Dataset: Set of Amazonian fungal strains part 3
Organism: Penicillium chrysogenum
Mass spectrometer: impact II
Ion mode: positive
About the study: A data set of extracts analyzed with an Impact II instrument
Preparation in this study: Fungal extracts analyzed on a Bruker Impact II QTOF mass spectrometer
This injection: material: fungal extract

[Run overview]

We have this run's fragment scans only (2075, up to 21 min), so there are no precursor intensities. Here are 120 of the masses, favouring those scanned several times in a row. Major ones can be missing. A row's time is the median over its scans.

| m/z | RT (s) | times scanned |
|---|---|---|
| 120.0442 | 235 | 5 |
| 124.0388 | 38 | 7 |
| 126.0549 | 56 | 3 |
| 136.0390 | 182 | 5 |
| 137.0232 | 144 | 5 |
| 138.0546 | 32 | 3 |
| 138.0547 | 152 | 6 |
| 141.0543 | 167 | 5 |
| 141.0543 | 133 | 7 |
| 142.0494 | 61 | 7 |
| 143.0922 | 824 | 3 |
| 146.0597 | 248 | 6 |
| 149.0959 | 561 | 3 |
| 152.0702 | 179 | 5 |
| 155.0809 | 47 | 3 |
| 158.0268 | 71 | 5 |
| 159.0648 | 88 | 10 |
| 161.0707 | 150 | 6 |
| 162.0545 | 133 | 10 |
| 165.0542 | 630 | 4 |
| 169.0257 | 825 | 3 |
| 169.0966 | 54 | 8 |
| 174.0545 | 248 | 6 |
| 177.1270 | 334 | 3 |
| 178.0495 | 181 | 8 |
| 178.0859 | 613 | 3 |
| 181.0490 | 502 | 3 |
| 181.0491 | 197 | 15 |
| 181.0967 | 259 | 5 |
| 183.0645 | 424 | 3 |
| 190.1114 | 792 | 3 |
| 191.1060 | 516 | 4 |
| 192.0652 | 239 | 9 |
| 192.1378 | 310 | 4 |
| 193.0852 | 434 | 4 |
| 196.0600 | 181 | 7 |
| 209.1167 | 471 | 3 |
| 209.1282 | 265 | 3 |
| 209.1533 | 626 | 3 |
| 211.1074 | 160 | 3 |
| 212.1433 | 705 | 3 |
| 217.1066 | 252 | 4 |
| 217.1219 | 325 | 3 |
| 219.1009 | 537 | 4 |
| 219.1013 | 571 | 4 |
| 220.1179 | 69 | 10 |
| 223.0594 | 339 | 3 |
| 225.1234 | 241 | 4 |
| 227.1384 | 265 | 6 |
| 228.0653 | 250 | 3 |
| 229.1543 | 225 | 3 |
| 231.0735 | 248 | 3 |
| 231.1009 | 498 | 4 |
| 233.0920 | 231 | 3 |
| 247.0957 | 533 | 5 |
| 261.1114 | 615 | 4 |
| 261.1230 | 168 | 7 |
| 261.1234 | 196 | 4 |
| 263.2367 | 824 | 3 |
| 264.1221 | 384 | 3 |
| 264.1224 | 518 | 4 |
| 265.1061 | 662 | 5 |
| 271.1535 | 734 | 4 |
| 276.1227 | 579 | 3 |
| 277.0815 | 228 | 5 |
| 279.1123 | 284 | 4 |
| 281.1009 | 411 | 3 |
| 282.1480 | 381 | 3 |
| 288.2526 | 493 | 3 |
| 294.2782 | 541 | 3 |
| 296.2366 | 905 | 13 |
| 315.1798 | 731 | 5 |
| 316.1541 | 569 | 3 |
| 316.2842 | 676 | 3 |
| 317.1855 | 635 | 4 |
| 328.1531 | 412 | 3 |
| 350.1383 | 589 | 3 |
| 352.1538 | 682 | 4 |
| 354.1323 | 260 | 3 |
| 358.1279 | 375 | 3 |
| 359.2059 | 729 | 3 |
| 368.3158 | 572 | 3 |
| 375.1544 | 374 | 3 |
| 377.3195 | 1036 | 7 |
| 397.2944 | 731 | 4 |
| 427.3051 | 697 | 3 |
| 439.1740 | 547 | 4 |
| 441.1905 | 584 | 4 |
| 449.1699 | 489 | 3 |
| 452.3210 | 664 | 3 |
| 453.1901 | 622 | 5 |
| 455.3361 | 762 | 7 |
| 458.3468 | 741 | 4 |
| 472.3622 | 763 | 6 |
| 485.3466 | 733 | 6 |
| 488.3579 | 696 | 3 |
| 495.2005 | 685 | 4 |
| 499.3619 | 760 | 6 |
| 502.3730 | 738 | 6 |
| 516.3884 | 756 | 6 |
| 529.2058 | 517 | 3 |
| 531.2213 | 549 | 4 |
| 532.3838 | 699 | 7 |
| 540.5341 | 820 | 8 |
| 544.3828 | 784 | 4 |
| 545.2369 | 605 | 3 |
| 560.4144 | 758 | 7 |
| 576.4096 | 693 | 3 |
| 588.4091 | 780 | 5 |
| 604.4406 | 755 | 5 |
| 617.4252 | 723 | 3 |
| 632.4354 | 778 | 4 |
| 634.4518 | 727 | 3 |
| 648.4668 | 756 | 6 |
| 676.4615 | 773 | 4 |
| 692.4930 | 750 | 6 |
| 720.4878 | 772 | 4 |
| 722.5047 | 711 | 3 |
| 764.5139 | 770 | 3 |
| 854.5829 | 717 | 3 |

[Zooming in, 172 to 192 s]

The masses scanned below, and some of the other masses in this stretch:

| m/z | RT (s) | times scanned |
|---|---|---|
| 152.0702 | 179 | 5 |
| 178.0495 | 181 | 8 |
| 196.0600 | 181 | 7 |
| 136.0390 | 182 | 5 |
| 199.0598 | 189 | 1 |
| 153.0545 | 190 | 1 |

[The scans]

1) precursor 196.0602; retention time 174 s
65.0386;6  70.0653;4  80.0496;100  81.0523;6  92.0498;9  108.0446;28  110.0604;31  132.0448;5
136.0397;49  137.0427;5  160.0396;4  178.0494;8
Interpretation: Composition C9H10NO4+; not identified further. Estimated probability 1.00. Likely class: Benzene and substituted derivatives.
Assigned peaks: 178.0494 = C9H8NO3+ (loss of H2O); 160.0396 = C9H6NO2+ (loss of 2 H2O); 136.0397 = C7H6NO2+ (loss of C2H4O2); 132.0448 = C8H6NO+ (loss of CH2O2 + H2O); 110.0604 = C6H8NO+ (loss of C3H2O3); 108.0446 = C6H6NO+ (loss of C3H4O3); 92.0498 = C6H6N+; 80.0496 = C5H6N+; 65.0386 = C5H5+

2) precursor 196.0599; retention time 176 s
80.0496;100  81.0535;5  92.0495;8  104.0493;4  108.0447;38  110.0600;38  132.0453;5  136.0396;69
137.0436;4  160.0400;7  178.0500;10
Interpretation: [M+H]+ of C9H9NO4, probably N-Acetyl Mesalazine, CC(=O)Nc1ccc(O)c(C(=O)O)c1. Estimated probability 0.82. Likely class: Benzene and substituted derivatives.
Assigned peaks: 178.0500 = C9H8NO3+ (loss of H2O); 160.0400 = C9H6NO2+ (loss of 2 H2O); 136.0396 = C7H6NO2+ (loss of C2H4O2); 132.0453 = C8H6NO+ (loss of CH2O2 + H2O); 110.0600 = C6H8NO+ (loss of C3H2O3); 108.0447 = C6H6NO+ (loss of C3H4O3); 104.0493 = C7H6N+ (loss of C2H4O4); 92.0495 = C6H6N+; 80.0496 = C5H6N+
Structure candidates for C9H9NO4 [M+H]+, most likely first: N-Acetyl Mesalazine, CC(=O)Nc1ccc(O)c(C(=O)O)c1, p=82%; something else, p=18%

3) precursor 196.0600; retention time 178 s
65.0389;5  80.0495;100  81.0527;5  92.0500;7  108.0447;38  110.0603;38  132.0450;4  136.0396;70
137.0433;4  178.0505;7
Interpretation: [M+H]+ of C9H9NO4, probably N-Acetyl Mesalazine, CC(=O)Nc1ccc(O)c(C(=O)O)c1. Estimated probability 0.82. Likely class: Benzene and substituted derivatives.
Assigned peaks: 178.0505 = C9H8NO3+ (loss of H2O); 136.0396 = C7H6NO2+ (loss of C2H4O2); 132.0450 = C8H6NO+ (loss of CH2O2 + H2O); 110.0603 = C6H8NO+ (loss of C3H2O3); 108.0447 = C6H6NO+ (loss of C3H4O3); 92.0500 = C6H6N+; 80.0495 = C5H6N+; 65.0389 = C5H5+
Structure candidates for C9H9NO4 [M+H]+, most likely first: N-Acetyl Mesalazine, CC(=O)Nc1ccc(O)c(C(=O)O)c1, p=82%; something else, p=18%

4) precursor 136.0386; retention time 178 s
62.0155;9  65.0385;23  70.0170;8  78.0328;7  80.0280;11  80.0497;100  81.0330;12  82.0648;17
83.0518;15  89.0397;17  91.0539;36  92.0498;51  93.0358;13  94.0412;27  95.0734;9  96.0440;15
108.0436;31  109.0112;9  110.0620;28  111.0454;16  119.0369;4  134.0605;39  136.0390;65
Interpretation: Composition C7H6NO2+; not identified further. Possibly formed in the source. Estimated probability 0.99.
Assigned peaks: 136.0390 = C7H6NO2+ precursor; 108.0436 = C6H6NO+ (loss of CO); 94.0412 = C6H6O+•; 92.0498 = C6H6N+ (loss of CO2); 81.0330 = C5H5O+ (loss of C2HNO); 80.0497 = C5H6N+ (loss of C2O2); 65.0385 = C5H5+ (loss of C2HNO2)

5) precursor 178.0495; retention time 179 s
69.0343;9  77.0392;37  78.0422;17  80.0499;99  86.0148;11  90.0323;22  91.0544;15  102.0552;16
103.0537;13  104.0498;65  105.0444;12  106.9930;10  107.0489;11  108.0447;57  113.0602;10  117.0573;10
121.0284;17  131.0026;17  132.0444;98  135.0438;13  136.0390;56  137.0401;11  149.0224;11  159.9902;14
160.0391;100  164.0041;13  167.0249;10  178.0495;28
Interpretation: Elutes with scan 2, and together they fit one molecule, C9H9NO4, as [M+H]+ there and [M+H-H2O]+ here. The ion is then C9H8NO3+.
Assigned peaks: 178.0495 = C9H8NO3+ precursor; 160.0391 = C9H6NO2+ (loss of H2O); 136.0390 = C7H6NO2+ (loss of C2H2O); 135.0438 = C8H7O2+ (loss of HNCO); 132.0444 = C8H6NO+ (loss of CH2O2); 121.0284 = C7H5O2+ (loss of C2H3NO); 108.0447 = C6H6NO+ (loss of C3H2O2); 107.0489 = C7H7O+ (loss of C2HNO2); 104.0498 = C7H6N+ (loss of C2H2O3); 103.0537 = C8H7+ (loss of CHNO3); 91.0544 = C7H7+ (loss of C2HNO3); 80.0499 = C5H6N+ (loss of C4H2O3); 77.0392 = C6H5+; 69.0343 = C4H5O+

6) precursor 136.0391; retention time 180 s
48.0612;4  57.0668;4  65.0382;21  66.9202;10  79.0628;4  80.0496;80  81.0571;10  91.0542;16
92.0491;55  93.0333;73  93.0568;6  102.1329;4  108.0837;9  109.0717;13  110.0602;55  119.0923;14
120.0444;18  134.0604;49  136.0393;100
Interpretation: Composition C7H6NO2+; not identified further. Possibly formed in the source. Estimated probability 0.99.
Assigned peaks: 136.0393 = C7H6NO2+ precursor; 93.0333 = C6H5O+ (loss of HNCO); 92.0491 = C6H6N+ (loss of CO2); 80.0496 = C5H6N+ (loss of C2O2); 65.0382 = C5H5+ (loss of C2HNO2)

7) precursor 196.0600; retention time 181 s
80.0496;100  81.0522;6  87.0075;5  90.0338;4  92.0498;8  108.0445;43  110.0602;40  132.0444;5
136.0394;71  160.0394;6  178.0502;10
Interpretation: [M+H]+ of C9H9NO4, probably N-Acetyl Mesalazine, CC(=O)Nc1ccc(O)c(C(=O)O)c1. Estimated probability 0.82. Likely class: Benzene and substituted derivatives.
Assigned peaks: 178.0502 = C9H8NO3+ (loss of H2O); 160.0394 = C9H6NO2+ (loss of 2 H2O); 136.0394 = C7H6NO2+ (loss of C2H4O2); 132.0444 = C8H6NO+ (loss of CH2O2 + H2O); 110.0602 = C6H8NO+ (loss of C3H2O3); 108.0445 = C6H6NO+ (loss of C3H4O3); 92.0498 = C6H6N+; 90.0338 = C6H4N+; 87.0075 = C3H3O3+; 80.0496 = C5H6N+
Structure candidates for C9H9NO4 [M+H]+, most likely first: N-Acetyl Mesalazine, CC(=O)Nc1ccc(O)c(C(=O)O)c1, p=82%; something else, p=18%

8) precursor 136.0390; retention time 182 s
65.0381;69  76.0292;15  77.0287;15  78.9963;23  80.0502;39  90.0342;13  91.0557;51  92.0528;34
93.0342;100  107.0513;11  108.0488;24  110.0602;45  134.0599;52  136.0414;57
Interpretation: Neutral losses: HNCO to 93.0342, CH2O2 to 90.0342. Low-mass fragments fit 93.0342 C6H5O+, 90.0342 C6H4N+, 80.0502 C5H6N+, 65.0381 C5H5+.

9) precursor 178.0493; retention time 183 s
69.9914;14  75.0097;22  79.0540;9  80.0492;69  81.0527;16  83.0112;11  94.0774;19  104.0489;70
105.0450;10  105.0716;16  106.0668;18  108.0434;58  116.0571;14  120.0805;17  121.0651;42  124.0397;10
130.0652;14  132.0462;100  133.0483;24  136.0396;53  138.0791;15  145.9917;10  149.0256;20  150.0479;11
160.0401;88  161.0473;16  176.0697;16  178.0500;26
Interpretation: Comes out with scan 2, and the two masses fit one molecule, C9H9NO4, as [M+H]+ there and [M+H-H2O]+ here. That would make the ion C9H8NO3+.

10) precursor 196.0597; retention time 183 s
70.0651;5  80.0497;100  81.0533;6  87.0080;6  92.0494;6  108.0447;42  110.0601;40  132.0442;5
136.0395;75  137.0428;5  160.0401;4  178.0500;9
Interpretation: Composition C9H10NO4+; not identified further. Estimated probability 1.00. Likely class: Benzene and substituted derivatives.
Assigned peaks: 178.0500 = C9H8NO3+ (loss of H2O); 160.0401 = C9H6NO2+ (loss of 2 H2O); 136.0395 = C7H6NO2+ (loss of C2H4O2); 132.0442 = C8H6NO+ (loss of CH2O2 + H2O); 110.0601 = C6H8NO+ (loss of C3H2O3); 108.0447 = C6H6NO+ (loss of C3H4O3); 92.0494 = C6H6N+; 87.0080 = C3H3O3+; 80.0497 = C5H6N+

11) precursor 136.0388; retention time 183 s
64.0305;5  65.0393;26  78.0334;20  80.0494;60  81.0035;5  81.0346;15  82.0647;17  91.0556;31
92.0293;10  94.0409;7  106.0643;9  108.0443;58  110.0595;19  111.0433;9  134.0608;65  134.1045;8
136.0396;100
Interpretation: Composition C7H6NO2+; not identified further. Possibly formed in the source.

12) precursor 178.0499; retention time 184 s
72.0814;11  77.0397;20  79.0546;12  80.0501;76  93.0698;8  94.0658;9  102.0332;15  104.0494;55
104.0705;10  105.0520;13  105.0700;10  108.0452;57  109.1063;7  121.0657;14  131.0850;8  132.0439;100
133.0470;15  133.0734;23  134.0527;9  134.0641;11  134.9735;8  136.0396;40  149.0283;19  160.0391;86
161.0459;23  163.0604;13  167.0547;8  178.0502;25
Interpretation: Elutes with scan 2, and the two masses fit one molecule, C9H9NO4, as [M+H]+ there and [M+H-H2O]+ here. The ion is then C9H8NO3+.
Assigned peaks: 178.0502 = C9H8NO3+ precursor; 160.0391 = C9H6NO2+ (loss of H2O); 136.0396 = C7H6NO2+ (loss of C2H2O); 132.0439 = C8H6NO+ (loss of CH2O2); 108.0452 = C6H6NO+ (loss of C3H2O2); 104.0494 = C7H6N+ (loss of C2H2O3); 102.0332 = C7H4N+ (loss of C2H4O3); 94.0658 = C6H8N+ (loss of C3O3); 80.0501 = C5H6N+ (loss of C4H2O3); 79.0546 = C6H7+ (loss of C3HNO3)

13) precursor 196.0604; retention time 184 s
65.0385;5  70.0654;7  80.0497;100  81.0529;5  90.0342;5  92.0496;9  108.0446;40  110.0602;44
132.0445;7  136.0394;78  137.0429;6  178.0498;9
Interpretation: Composition C9H10NO4+; not identified further. Estimated probability 1.00. Likely class: Benzene and substituted derivatives.
Assigned peaks: 178.0498 = C9H8NO3+ (loss of H2O); 136.0394 = C7H6NO2+ (loss of C2H4O2); 132.0445 = C8H6NO+ (loss of CH2O2 + H2O); 110.0602 = C6H8NO+ (loss of C3H2O3); 108.0446 = C6H6NO+ (loss of C3H4O3); 92.0496 = C6H6N+; 90.0342 = C6H4N+; 80.0497 = C5H6N+; 65.0385 = C5H5+

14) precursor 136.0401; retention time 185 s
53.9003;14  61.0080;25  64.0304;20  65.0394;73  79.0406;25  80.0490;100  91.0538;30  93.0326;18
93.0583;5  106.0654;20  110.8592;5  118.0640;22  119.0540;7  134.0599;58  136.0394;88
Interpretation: Neutral losses: C2H5NO2 to 61.0080. Low-mass fragments fit 80.0490 C5H6N+, 65.0394 C5H5+.

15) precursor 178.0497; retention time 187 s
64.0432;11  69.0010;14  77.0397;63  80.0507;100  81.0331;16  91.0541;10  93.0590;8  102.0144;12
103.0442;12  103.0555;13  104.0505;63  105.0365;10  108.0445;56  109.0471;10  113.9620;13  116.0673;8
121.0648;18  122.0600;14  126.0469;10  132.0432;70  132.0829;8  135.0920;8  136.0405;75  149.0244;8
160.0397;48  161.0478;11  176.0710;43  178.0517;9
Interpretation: Appears at about the same time as scan 2, and the two masses fit one molecule, C9H9NO4, as [M+H]+ there and [M+H-H2O]+ here. The ion is then C9H8NO3+.

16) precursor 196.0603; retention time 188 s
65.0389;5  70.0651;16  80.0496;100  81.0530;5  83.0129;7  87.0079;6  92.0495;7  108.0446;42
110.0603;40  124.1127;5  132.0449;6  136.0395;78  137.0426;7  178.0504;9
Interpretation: [M+H]+ of C9H9NO4, probably N-Acetyl Mesalazine, CC(=O)Nc1ccc(O)c(C(=O)O)c1. Estimated probability 0.80.
Assigned peaks: 178.0504 = C9H8NO3+ (loss of H2O); 136.0395 = C7H6NO2+ (loss of C2H4O2); 132.0449 = C8H6NO+ (loss of CH2O2 + H2O); 110.0603 = C6H8NO+ (loss of C3H2O3); 108.0446 = C6H6NO+ (loss of C3H4O3); 92.0495 = C6H6N+; 87.0079 = C3H3O3+; 83.0129 = C4H3O2+; 80.0496 = C5H6N+; 65.0389 = C5H5+
Structure candidates for C9H9NO4 [M+H]+, most likely first: N-Acetyl Mesalazine, CC(=O)Nc1ccc(O)c(C(=O)O)c1, p=80%; something else, p=20%

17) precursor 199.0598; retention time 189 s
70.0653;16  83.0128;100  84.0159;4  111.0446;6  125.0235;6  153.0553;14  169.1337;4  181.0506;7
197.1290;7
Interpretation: Neutral losses: CH2O2 to 153.0553. Low-mass fragments fit 153.0553 C8H9O3+, 111.0446 C6H7O2+, 83.0128 C4H3O2+.

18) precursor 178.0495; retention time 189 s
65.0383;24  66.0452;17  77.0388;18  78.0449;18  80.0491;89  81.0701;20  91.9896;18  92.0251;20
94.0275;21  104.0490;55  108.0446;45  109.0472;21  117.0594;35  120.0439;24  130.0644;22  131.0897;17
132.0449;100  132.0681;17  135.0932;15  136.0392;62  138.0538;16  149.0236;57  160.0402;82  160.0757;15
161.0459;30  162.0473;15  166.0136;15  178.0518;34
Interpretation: This mass peaks at the same time as that of scan 2, and the two masses fit one molecule, C9H9NO4, as [M+H]+ there and [M+H-H2O]+ here. So this ion is probably C9H8NO3+.
Assigned peaks: 178.0518 = C9H8NO3+ precursor; 160.0402 = C9H6NO2+ (loss of H2O); 149.0236 = C8H5O3+ (loss of CH3N); 136.0392 = C7H6NO2+ (loss of C2H2O); 132.0449 = C8H6NO+ (loss of CH2O2); 120.0439 = C7H6NO+ (loss of C2H2O2); 108.0446 = C6H6NO+ (loss of C3H2O2); 104.0490 = C7H6N+ (loss of C2H2O3); 92.0251 = C6H4O+•; 80.0491 = C5H6N+ (loss of C4H2O3); 77.0388 = C6H5+; 65.0383 = C5H5+

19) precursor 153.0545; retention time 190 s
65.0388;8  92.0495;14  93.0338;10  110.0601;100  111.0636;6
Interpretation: Tentative composition C8H9O3+. Some main peaks are unassigned, so the spectrum may be mixed.

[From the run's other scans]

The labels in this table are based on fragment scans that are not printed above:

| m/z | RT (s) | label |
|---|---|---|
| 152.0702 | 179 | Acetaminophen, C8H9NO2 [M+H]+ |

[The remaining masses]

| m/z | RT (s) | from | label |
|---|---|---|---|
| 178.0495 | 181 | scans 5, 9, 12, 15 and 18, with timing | probably [M+H-H2O]+ of the molecule that gives 196.0600 (likely N-Acetyl Mesalazine) |
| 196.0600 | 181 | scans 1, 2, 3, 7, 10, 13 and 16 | likely N-Acetyl Mesalazine, C9H9NO4 [M+H]+ |
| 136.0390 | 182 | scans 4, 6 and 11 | C7H6NO2+ |
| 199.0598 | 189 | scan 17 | unlabelled |
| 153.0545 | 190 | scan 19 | tentatively C8H9O3+ (the spectrum may be mixed) |

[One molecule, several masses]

- At 181 s, 2 masses probably come from one molecule, likely N-Acetyl Mesalazine (C9H9NO4): 196.0600 [M+H]+ and 178.0495 [M+H-H2O]+.